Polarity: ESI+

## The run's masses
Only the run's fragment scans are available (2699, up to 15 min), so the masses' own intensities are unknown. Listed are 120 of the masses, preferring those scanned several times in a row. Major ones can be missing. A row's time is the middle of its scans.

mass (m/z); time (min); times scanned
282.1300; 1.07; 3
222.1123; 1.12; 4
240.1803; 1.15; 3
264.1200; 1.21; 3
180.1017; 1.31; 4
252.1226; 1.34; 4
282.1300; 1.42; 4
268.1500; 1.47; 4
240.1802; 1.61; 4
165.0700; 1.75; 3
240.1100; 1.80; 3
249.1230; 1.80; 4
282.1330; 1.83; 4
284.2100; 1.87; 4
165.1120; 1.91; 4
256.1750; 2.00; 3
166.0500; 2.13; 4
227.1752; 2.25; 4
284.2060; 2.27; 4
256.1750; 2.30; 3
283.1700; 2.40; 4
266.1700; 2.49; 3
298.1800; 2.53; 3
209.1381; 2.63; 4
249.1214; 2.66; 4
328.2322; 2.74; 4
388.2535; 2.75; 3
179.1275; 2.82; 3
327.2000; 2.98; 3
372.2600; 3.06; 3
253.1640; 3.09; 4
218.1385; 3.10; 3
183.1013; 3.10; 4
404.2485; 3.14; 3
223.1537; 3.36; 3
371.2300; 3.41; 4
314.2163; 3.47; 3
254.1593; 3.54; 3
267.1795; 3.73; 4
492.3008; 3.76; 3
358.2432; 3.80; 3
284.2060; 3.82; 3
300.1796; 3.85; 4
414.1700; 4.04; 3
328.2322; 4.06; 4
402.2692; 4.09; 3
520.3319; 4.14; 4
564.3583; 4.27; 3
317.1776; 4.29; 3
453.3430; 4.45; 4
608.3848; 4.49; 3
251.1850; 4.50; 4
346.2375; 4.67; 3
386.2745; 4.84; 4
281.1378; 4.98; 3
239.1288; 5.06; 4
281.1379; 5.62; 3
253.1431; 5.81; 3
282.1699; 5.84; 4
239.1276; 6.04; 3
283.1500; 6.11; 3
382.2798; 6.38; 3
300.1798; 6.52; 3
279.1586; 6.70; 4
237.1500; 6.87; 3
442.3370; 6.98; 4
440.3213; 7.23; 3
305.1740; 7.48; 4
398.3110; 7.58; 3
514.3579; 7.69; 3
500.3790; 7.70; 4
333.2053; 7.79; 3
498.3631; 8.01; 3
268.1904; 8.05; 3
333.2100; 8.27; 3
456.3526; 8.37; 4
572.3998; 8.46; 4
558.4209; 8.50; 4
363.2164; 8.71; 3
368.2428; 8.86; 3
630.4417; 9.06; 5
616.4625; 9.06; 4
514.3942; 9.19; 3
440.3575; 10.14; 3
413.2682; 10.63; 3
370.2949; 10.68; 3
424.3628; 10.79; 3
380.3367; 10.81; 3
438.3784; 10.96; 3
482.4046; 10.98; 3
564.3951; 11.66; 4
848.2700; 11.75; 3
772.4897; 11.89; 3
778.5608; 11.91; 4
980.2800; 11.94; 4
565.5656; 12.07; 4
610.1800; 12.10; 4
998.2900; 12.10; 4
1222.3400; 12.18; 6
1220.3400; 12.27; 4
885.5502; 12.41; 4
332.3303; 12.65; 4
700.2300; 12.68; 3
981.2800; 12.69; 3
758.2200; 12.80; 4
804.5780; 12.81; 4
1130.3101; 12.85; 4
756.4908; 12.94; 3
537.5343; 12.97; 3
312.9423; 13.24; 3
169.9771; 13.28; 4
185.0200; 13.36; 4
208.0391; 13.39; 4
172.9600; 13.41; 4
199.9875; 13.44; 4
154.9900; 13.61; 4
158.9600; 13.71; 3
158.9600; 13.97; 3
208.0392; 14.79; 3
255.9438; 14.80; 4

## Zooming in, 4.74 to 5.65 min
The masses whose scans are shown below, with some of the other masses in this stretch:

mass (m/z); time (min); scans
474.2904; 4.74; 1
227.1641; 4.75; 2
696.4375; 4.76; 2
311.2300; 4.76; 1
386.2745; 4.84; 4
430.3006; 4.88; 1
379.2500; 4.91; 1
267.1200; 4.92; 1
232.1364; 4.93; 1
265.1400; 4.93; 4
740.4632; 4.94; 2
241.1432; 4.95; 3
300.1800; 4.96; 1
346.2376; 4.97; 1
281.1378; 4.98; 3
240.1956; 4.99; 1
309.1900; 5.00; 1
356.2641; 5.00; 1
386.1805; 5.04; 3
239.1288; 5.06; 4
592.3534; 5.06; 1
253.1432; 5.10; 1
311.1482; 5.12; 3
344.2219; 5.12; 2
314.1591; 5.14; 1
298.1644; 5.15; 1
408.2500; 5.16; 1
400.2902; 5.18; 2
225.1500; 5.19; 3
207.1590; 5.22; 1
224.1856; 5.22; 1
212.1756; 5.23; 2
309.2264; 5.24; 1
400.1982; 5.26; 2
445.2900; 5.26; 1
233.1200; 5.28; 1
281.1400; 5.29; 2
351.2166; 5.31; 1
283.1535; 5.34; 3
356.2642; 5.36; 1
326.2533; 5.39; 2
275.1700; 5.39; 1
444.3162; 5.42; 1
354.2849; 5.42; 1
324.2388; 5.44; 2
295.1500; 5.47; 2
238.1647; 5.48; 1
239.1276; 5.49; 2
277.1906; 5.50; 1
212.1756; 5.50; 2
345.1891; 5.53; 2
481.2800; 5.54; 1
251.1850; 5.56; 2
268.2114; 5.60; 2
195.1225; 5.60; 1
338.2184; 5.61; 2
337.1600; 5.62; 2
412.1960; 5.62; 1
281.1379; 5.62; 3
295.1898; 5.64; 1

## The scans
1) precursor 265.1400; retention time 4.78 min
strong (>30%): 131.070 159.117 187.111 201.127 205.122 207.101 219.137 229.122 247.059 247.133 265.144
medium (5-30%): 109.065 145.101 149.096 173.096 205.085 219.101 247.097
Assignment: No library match. No formula scored well. Low-mass fragments fit 131.070 C6H11O3+, 109.065 C7H9O+.

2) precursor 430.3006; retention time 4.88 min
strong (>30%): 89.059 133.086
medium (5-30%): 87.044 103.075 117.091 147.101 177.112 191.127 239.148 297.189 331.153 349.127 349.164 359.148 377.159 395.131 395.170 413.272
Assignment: C19H44NO9+; most likely C19H40O9 as [M+NH4]+. No structure assigned. (p = 0.96). Likely class: Organooxygen compounds.
Assigned peaks:
297.189 C13H29O7+ loss of C6H15NO2
239.148 C10H23O6+ loss of C9H21NO3
191.127 C9H19O4+
177.112 C8H17O4+
147.101 C7H15O3+
117.091 C6H13O2+
103.075 C5H11O2+
89.059 C4H9O2+
87.044 C4H7O2+

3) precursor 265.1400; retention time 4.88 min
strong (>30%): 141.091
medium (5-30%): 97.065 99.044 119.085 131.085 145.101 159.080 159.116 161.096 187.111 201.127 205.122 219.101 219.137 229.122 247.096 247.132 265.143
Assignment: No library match. No formula scored well. Low-mass fragments fit 141.091 C8H13O2+, 99.044 C5H7O2+, 97.065 C6H9O+.

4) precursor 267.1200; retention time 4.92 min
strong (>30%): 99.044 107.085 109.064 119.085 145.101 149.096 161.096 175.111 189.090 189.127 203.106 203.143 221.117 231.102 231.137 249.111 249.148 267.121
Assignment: Ion formula probably C12H20NaO5+. This spectrum alone may not be enough to confirm it. (p = 0.52).
Assigned peaks:
267.121 C12H20NaO5+ precursor
189.090 C12H13O2+
175.111 C12H15O+
161.096 C11H13O+
149.096 C10H13O+
119.085 C9H11+
109.064 C7H9O+ loss of C5H11NaO4
107.085 C8H11+ loss of C4H9NaO5
99.044 C5H7O2+ loss of C7H13NaO3

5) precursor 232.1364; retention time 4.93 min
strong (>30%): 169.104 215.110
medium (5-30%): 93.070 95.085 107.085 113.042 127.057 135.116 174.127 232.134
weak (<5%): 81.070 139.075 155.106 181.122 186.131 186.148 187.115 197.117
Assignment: Ion formula C11H22NO2S+; adduct and structure open. (p = 0.99). Likely class: Carboxylic acids and derivatives.
Assigned peaks:
232.134 C11H22NO2S+ precursor
215.110 C11H19O2S+ loss of NH3
169.104 C10H17S+ loss of CH5NO2
135.116 C10H15+
127.057 C7H11S+ loss of C4H11NO2
113.042 C6H9S+ loss of C5H13NO2
107.085 C8H11+
95.085 C7H11+ loss of C4H11NO2S
93.070 C7H9+

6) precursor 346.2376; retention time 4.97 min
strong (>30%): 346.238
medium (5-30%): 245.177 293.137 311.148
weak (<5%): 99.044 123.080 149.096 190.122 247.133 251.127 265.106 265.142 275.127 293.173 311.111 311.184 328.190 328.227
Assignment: Ion formula probably C21H32NO3+. This scan alone may not settle the call. (p = 0.72).
Assigned peaks:
346.238 C21H32NO3+ precursor
328.227 C21H30NO2+ loss of H2O
247.133 C15H19O3+ loss of C6H13N
245.177 C16H23NO+•
190.122 C12H16NO+ loss of C9H16O2
149.096 C10H13O+ loss of C11H19NO2
123.080 C8H11O+
99.044 C5H7O2+

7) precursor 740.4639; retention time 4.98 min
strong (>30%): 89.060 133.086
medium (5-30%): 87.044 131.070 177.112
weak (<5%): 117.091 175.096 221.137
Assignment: Likely HO-PEG16-OH, OCCOCCOCCOCCOCCOCCOCCOCCOCCOCCOCCOCCOCCOCCOCCOCCO (C32H66O17, [M+NH4]+). (p = 0.84). Likely class: Organooxygen compounds.
Assigned peaks:
177.112 C8H17O4+ (piece *CCOCCOCCOCCO)
131.070 C6H11O3+
89.060 C4H9O2+ (piece *CCOCCO)
87.044 C4H7O2+
Structure candidates for C32H66O17 [M+NH4]+, most likely first:
HO-PEG16-OH, OCCOCCOCCOCCOCCOCCOCCOCCOCCOCCOCCOCCOCCOCCOCCOCCO: 0.84
something else: 0.16

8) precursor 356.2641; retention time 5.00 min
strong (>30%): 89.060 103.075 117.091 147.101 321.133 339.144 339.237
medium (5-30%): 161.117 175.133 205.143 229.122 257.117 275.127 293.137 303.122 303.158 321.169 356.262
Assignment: C16H38NO7+; most likely C16H34O7 as [M+NH4]+. No structure assigned. (p = 0.97). Likely class: Organooxygen compounds.
Assigned peaks:
356.262 C16H38NO7+ precursor
339.237 C16H35O7+ loss of NH3
175.133 C9H19O3+
161.117 C8H17O3+
147.101 C7H15O3+
117.091 C6H13O2+
103.075 C5H11O2+
89.060 C4H9O2+

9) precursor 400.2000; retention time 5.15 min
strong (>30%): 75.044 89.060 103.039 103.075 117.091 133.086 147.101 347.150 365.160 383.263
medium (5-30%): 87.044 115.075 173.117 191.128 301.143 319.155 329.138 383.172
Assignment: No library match. No formula scored well. Low-mass fragments fit 173.117 C9H17O3+, 147.101 C7H15O3+, 117.091 C6H13O2+, 115.075 C6H11O2+, 103.075 C5H11O2+, 103.039 C4H7O3+, 89.060 C4H9O2+, 87.044 C4H7O2+, 75.044 C3H7O2+.

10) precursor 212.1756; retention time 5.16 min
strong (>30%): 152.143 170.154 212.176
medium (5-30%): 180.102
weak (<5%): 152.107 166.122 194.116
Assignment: C11H22N3O+; most likely C11H21N3O as [M+H]+. No structure assigned. (p = 0.81).
Assigned peaks:
212.176 C11H22N3O+ precursor
170.154 C10H20NO+ loss of CH2N2
152.143 C10H18N+ loss of CH4N2O
152.107 C9H14NO+ loss of C2H8N2

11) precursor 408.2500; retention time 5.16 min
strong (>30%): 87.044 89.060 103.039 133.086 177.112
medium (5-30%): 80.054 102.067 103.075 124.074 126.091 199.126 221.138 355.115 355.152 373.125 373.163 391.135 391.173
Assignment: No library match. Tentative formulas, best first: C19H39NO6P+ 0.21. Low-mass fragments fit 126.091 C7H12NO+, 103.075 C5H11O2+, 103.039 C4H7O3+, 89.060 C4H9O2+, 87.044 C4H7O2+.

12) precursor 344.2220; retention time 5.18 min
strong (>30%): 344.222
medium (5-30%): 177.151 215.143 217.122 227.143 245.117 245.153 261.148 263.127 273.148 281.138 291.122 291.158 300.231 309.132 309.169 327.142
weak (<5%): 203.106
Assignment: Ion formula C21H30NO3+; adduct and structure open. This scan alone may not settle the call. (p = 0.93).
Assigned peaks:
344.222 C21H30NO3+ precursor
300.231 C20H30NO+ loss of CO2
273.148 C17H21O3+ loss of C4H9N
261.148 C16H21O3+ loss of C5H9N
245.153 C16H21O2+ loss of C5H9NO
245.117 C15H17O3+ loss of C6H13N
227.143 C16H19O+ loss of C5H11NO2
217.122 C14H17O2+ loss of C7H13NO
215.143 C15H19O+ loss of C6H11NO2
203.106 C13H15O2+ loss of C8H15NO
177.151 C12H19N+•
Structure candidates for C21H29NO3 [M+H]+, most likely first:
CCc1cc(CCC2(C3CCCC3)CC(=O)CC(=O)O2)cc(CC)n1: 0.27
something else: 0.73

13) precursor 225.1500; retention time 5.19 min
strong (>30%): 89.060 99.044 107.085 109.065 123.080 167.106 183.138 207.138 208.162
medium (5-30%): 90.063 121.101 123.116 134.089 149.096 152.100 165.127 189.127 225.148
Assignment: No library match. No formula scored well. Low-mass fragments fit 165.127 C11H17O+, 149.096 C10H13O+, 123.116 C9H15+, 123.080 C8H11O+, 109.065 C7H9O+, 107.085 C8H11+, 99.044 C5H7O2+, 89.060 C4H9O2+.

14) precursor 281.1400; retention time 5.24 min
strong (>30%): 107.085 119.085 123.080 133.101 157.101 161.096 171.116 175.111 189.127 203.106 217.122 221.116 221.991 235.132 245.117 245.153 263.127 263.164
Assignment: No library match. No formula scored well. Low-mass fragments fit 171.116 C13H15+, 157.101 C12H13+, 123.080 C8H11O+, 119.085 C9H11+, 107.085 C8H11+.

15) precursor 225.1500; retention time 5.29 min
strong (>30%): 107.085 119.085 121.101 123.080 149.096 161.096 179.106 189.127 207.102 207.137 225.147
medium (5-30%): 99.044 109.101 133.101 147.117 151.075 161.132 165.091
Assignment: Ion formula probably C13H21O3+. (p = 0.85).
Assigned peaks:
225.147 C13H21O3+ precursor
207.137 C13H19O2+ loss of H2O
189.127 C13H17O+ loss of 2 H2O
179.106 C11H15O2+ loss of C2H6O
165.091 C10H13O2+ loss of C3H8O
161.132 C12H17+ loss of CH2O2 + H2O
161.096 C11H13O+
151.075 C9H11O2+ loss of C4H10O
149.096 C10H13O+ loss of C3H8O2
147.117 C11H15+ loss of C2H6O3
123.080 C8H11O+ loss of C5H10O2
119.085 C9H11+ loss of C4H10O3
109.101 C8H13+ loss of C5H8O3
107.085 C8H11+ loss of C5H10O3
99.044 C5H7O2+ loss of C8H14O

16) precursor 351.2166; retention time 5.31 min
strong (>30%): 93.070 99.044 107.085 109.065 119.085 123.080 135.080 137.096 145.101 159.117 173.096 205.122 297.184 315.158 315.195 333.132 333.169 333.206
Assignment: C20H31O5+; most likely C20H30O5 as [M+H]+. No structure assigned. (p = 0.78).
Assigned peaks:
333.206 C20H29O4+ loss of H2O
315.195 C20H27O3+ loss of 2 H2O
297.184 C20H25O2+ loss of 3 H2O
205.122 C13H17O2+ loss of C7H14O3
173.096 C12H13O+ loss of C8H18O4
137.096 C9H13O+
135.080 C9H11O+
123.080 C8H11O+
119.085 C9H11+
109.065 C7H9O+
107.085 C8H11+
99.044 C5H7O2+
93.070 C7H9+

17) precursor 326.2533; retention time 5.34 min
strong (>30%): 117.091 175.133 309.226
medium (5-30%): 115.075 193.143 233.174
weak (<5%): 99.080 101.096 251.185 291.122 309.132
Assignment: Tentatively PPG (5), CC(O)COC(C)COC(C)COC(C)COC(C)CO or a related isomer (C15H32O6, [M+NH4]+). (p = 0.57). Likely class: Organooxygen compounds.
Assigned peaks:
309.226 C15H33O6+ loss of NH3
233.174 C12H25O4+
193.143 C9H21O4+ loss of C6H15NO2
175.133 C9H19O3+
117.091 C6H13O2+
115.075 C6H11O2+
Structure candidates for C15H32O6 [M+NH4]+, most likely first:
PPG (5), CC(O)COC(C)COC(C)COC(C)COC(C)CO: 0.33
OCCCOCCCOCCCOCCCOCCCO: 0.22
CC(O)COCC(C)OCC(C)OCC(C)OCC(C)O (in silico): 0.06
CC(O)COC(C)COCC(C)OCC(C)OCC(C)O: 0.04
CC(O)COCC(C)OC(C)COCC(C)OC(C)CO: 0.03
something else: 0.32

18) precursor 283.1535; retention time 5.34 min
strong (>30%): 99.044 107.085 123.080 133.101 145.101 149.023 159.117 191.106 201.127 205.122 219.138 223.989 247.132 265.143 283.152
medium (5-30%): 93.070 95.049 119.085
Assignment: C15H23O5+; most likely C15H22O5 as [M+H]+. No structure assigned. (p = 0.86).
Assigned peaks:
283.152 C15H23O5+ precursor
265.143 C15H21O4+ loss of H2O
247.132 C15H19O3+ loss of 2 H2O
219.138 C14H19O2+ loss of CH2O2 + H2O
205.122 C13H17O2+ loss of C2H6O3
201.127 C14H17O+
191.106 C12H15O2+ loss of C3H8O3
149.023 C8H5O3+
123.080 C8H11O+ loss of C7H12O4
119.085 C9H11+ loss of C6H12O5
107.085 C8H11+ loss of C7H12O5
99.044 C5H7O2+ loss of C10H16O3
95.049 C6H7O+ loss of C9H16O4
93.070 C7H9+ loss of C8H14O5

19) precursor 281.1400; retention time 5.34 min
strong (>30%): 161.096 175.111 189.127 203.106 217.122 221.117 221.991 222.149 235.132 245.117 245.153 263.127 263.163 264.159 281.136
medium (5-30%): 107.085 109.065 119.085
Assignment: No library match. No formula scored well. Low-mass fragments fit 119.085 C9H11+, 109.065 C7H9O+, 107.085 C8H11+.

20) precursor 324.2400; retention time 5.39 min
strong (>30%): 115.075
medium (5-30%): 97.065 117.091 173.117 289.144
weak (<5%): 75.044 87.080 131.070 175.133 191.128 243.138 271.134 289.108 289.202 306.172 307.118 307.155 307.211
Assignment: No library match. No formula scored well. Low-mass fragments fit 117.091 C6H13O2+, 115.075 C6H11O2+, 97.065 C6H9O+.

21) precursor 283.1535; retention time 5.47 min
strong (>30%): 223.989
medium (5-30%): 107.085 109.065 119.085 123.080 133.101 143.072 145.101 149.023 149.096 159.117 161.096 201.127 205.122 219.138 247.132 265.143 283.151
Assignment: C15H23O5+; most likely C15H22O5 as [M+H]+. No structure assigned. Much of the strong signal is not assigned to this ion.

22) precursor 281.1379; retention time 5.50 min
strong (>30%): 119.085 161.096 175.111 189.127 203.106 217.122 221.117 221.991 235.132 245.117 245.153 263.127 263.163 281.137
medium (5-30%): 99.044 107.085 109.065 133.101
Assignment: C15H21O5+; most likely C15H20O5 as [M+H]+. No structure assigned. (p = 0.84).
Assigned peaks:
281.137 C15H21O5+ precursor
263.127 C15H19O4+ loss of H2O
245.117 C15H17O3+ loss of 2 H2O
235.132 C14H19O3+ loss of CH2O2
221.117 C13H17O3+ loss of C2H4O2
217.122 C14H17O2+ loss of CH2O2 + H2O
203.106 C13H15O2+ loss of C2H6O3
189.127 C13H17O+ loss of C2H4O4
175.111 C12H15O+ loss of C3H6O4
161.096 C11H13O+ loss of C4H8O4
119.085 C9H11+ loss of C6H10O5
109.065 C7H9O+ loss of C8H12O4
107.085 C8H11+ loss of C7H10O5
99.044 C5H7O2+ loss of C10H14O3

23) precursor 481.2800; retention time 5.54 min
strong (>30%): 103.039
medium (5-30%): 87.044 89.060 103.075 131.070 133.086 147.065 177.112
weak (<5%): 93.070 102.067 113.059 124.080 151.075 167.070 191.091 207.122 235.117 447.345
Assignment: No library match. Tentative formulas, best first: C26H41O8+ 0.33. Low-mass fragments fit 147.065 C6H11O4+, 131.070 C6H11O3+, 103.075 C5H11O2+, 103.039 C4H7O3+, 89.060 C4H9O2+, 87.044 C4H7O2+.

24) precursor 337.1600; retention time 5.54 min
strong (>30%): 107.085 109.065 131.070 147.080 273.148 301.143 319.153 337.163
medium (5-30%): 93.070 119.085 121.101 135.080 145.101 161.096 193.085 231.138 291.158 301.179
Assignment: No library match. No formula scored well. Low-mass fragments fit 135.080 C9H11O+, 131.070 C6H11O3+, 119.085 C9H11+, 109.065 C7H9O+, 107.085 C8H11+, 93.070 C7H9+.

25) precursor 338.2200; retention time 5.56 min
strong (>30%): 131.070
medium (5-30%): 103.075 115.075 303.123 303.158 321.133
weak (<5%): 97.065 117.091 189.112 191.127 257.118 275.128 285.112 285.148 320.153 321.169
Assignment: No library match. No formula scored well. Low-mass fragments fit 131.070 C6H11O3+, 115.075 C6H11O2+, 103.075 C5H11O2+.

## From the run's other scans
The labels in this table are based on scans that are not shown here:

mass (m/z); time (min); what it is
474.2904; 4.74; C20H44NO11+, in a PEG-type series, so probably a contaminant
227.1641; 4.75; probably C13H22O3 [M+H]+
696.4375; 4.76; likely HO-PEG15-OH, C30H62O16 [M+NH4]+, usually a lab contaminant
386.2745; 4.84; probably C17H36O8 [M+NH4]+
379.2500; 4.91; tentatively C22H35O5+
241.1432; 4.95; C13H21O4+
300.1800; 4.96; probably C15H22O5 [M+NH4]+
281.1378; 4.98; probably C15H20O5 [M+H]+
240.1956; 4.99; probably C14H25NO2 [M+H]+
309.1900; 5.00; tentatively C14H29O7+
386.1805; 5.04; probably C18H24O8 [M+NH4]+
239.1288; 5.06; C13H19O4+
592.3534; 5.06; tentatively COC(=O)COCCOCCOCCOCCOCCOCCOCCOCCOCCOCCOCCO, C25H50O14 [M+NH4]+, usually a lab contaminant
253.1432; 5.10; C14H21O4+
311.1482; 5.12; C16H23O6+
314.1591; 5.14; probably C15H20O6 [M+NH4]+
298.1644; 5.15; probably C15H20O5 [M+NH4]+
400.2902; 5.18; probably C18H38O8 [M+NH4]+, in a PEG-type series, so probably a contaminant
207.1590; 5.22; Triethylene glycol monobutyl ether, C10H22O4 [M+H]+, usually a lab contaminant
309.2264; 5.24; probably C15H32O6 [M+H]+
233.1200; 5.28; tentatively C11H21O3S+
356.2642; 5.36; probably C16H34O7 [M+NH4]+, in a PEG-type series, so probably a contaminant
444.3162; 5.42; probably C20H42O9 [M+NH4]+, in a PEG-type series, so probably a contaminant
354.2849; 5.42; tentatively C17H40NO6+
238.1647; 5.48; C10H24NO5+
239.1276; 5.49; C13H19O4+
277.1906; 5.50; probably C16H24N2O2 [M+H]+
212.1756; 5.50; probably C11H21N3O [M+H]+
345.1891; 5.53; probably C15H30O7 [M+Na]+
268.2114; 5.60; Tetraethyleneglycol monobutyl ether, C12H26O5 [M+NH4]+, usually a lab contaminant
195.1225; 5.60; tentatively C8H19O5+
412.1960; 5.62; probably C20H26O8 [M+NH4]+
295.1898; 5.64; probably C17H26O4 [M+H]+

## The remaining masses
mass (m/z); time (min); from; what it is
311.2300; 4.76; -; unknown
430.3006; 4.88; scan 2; probably C19H40O9 [M+NH4]+
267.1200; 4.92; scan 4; tentatively C12H20NaO5+
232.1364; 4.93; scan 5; C11H22NO2S+
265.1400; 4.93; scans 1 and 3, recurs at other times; unknown (perhaps background, or a peak's tail)
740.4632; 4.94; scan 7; likely HO-PEG16-OH, C32H66O17 [M+NH4]+, usually a lab contaminant
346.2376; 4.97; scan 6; tentatively C21H32NO3+
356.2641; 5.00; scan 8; probably C16H34O7 [M+NH4]+, in a PEG-type series, so probably a contaminant
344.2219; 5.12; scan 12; probably C21H30NO3+
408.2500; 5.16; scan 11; unknown
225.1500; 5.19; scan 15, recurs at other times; tentatively C13H21O3+ (perhaps background, or a peak's tail)
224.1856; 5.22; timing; probably [M+NH4]+ of the molecule that gives 207.1590 (Triethylene glycol monobutyl ether), usually a lab contaminant
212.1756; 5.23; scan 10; probably C11H21N3O [M+H]+
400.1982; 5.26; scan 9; unknown
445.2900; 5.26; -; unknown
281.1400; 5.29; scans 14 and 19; unknown
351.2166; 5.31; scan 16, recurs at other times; probably C20H30O5 [M+H]+ (perhaps background, or a peak's tail)
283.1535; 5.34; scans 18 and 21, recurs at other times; probably C15H22O5 [M+H]+ (perhaps background, or a peak's tail)
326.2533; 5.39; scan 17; tentatively PPG (5) or an isomer, C15H32O6 [M+NH4]+, usually a lab contaminant
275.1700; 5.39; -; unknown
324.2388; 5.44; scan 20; unknown
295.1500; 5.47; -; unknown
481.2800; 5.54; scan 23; unknown
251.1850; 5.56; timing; probably [M+H]+ of the molecule that gives 268.2114 (Tetraethyleneglycol monobutyl ether), usually a lab contaminant
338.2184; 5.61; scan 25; unknown
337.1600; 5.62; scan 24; unknown
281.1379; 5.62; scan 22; probably C15H20O5 [M+H]+

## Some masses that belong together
- At 5.22 min, 2 masses probably come from one molecule, Triethylene glycol monobutyl ether (C10H22O4), usually a lab contaminant: 207.1590 [M+H]+ and 224.1856 [M+NH4]+.
- At 5.60 min, 2 masses probably come from one molecule, Tetraethyleneglycol monobutyl ether (C12H26O5), usually a lab contaminant: 268.2114 [M+NH4]+ and 251.1850 [M+H]+.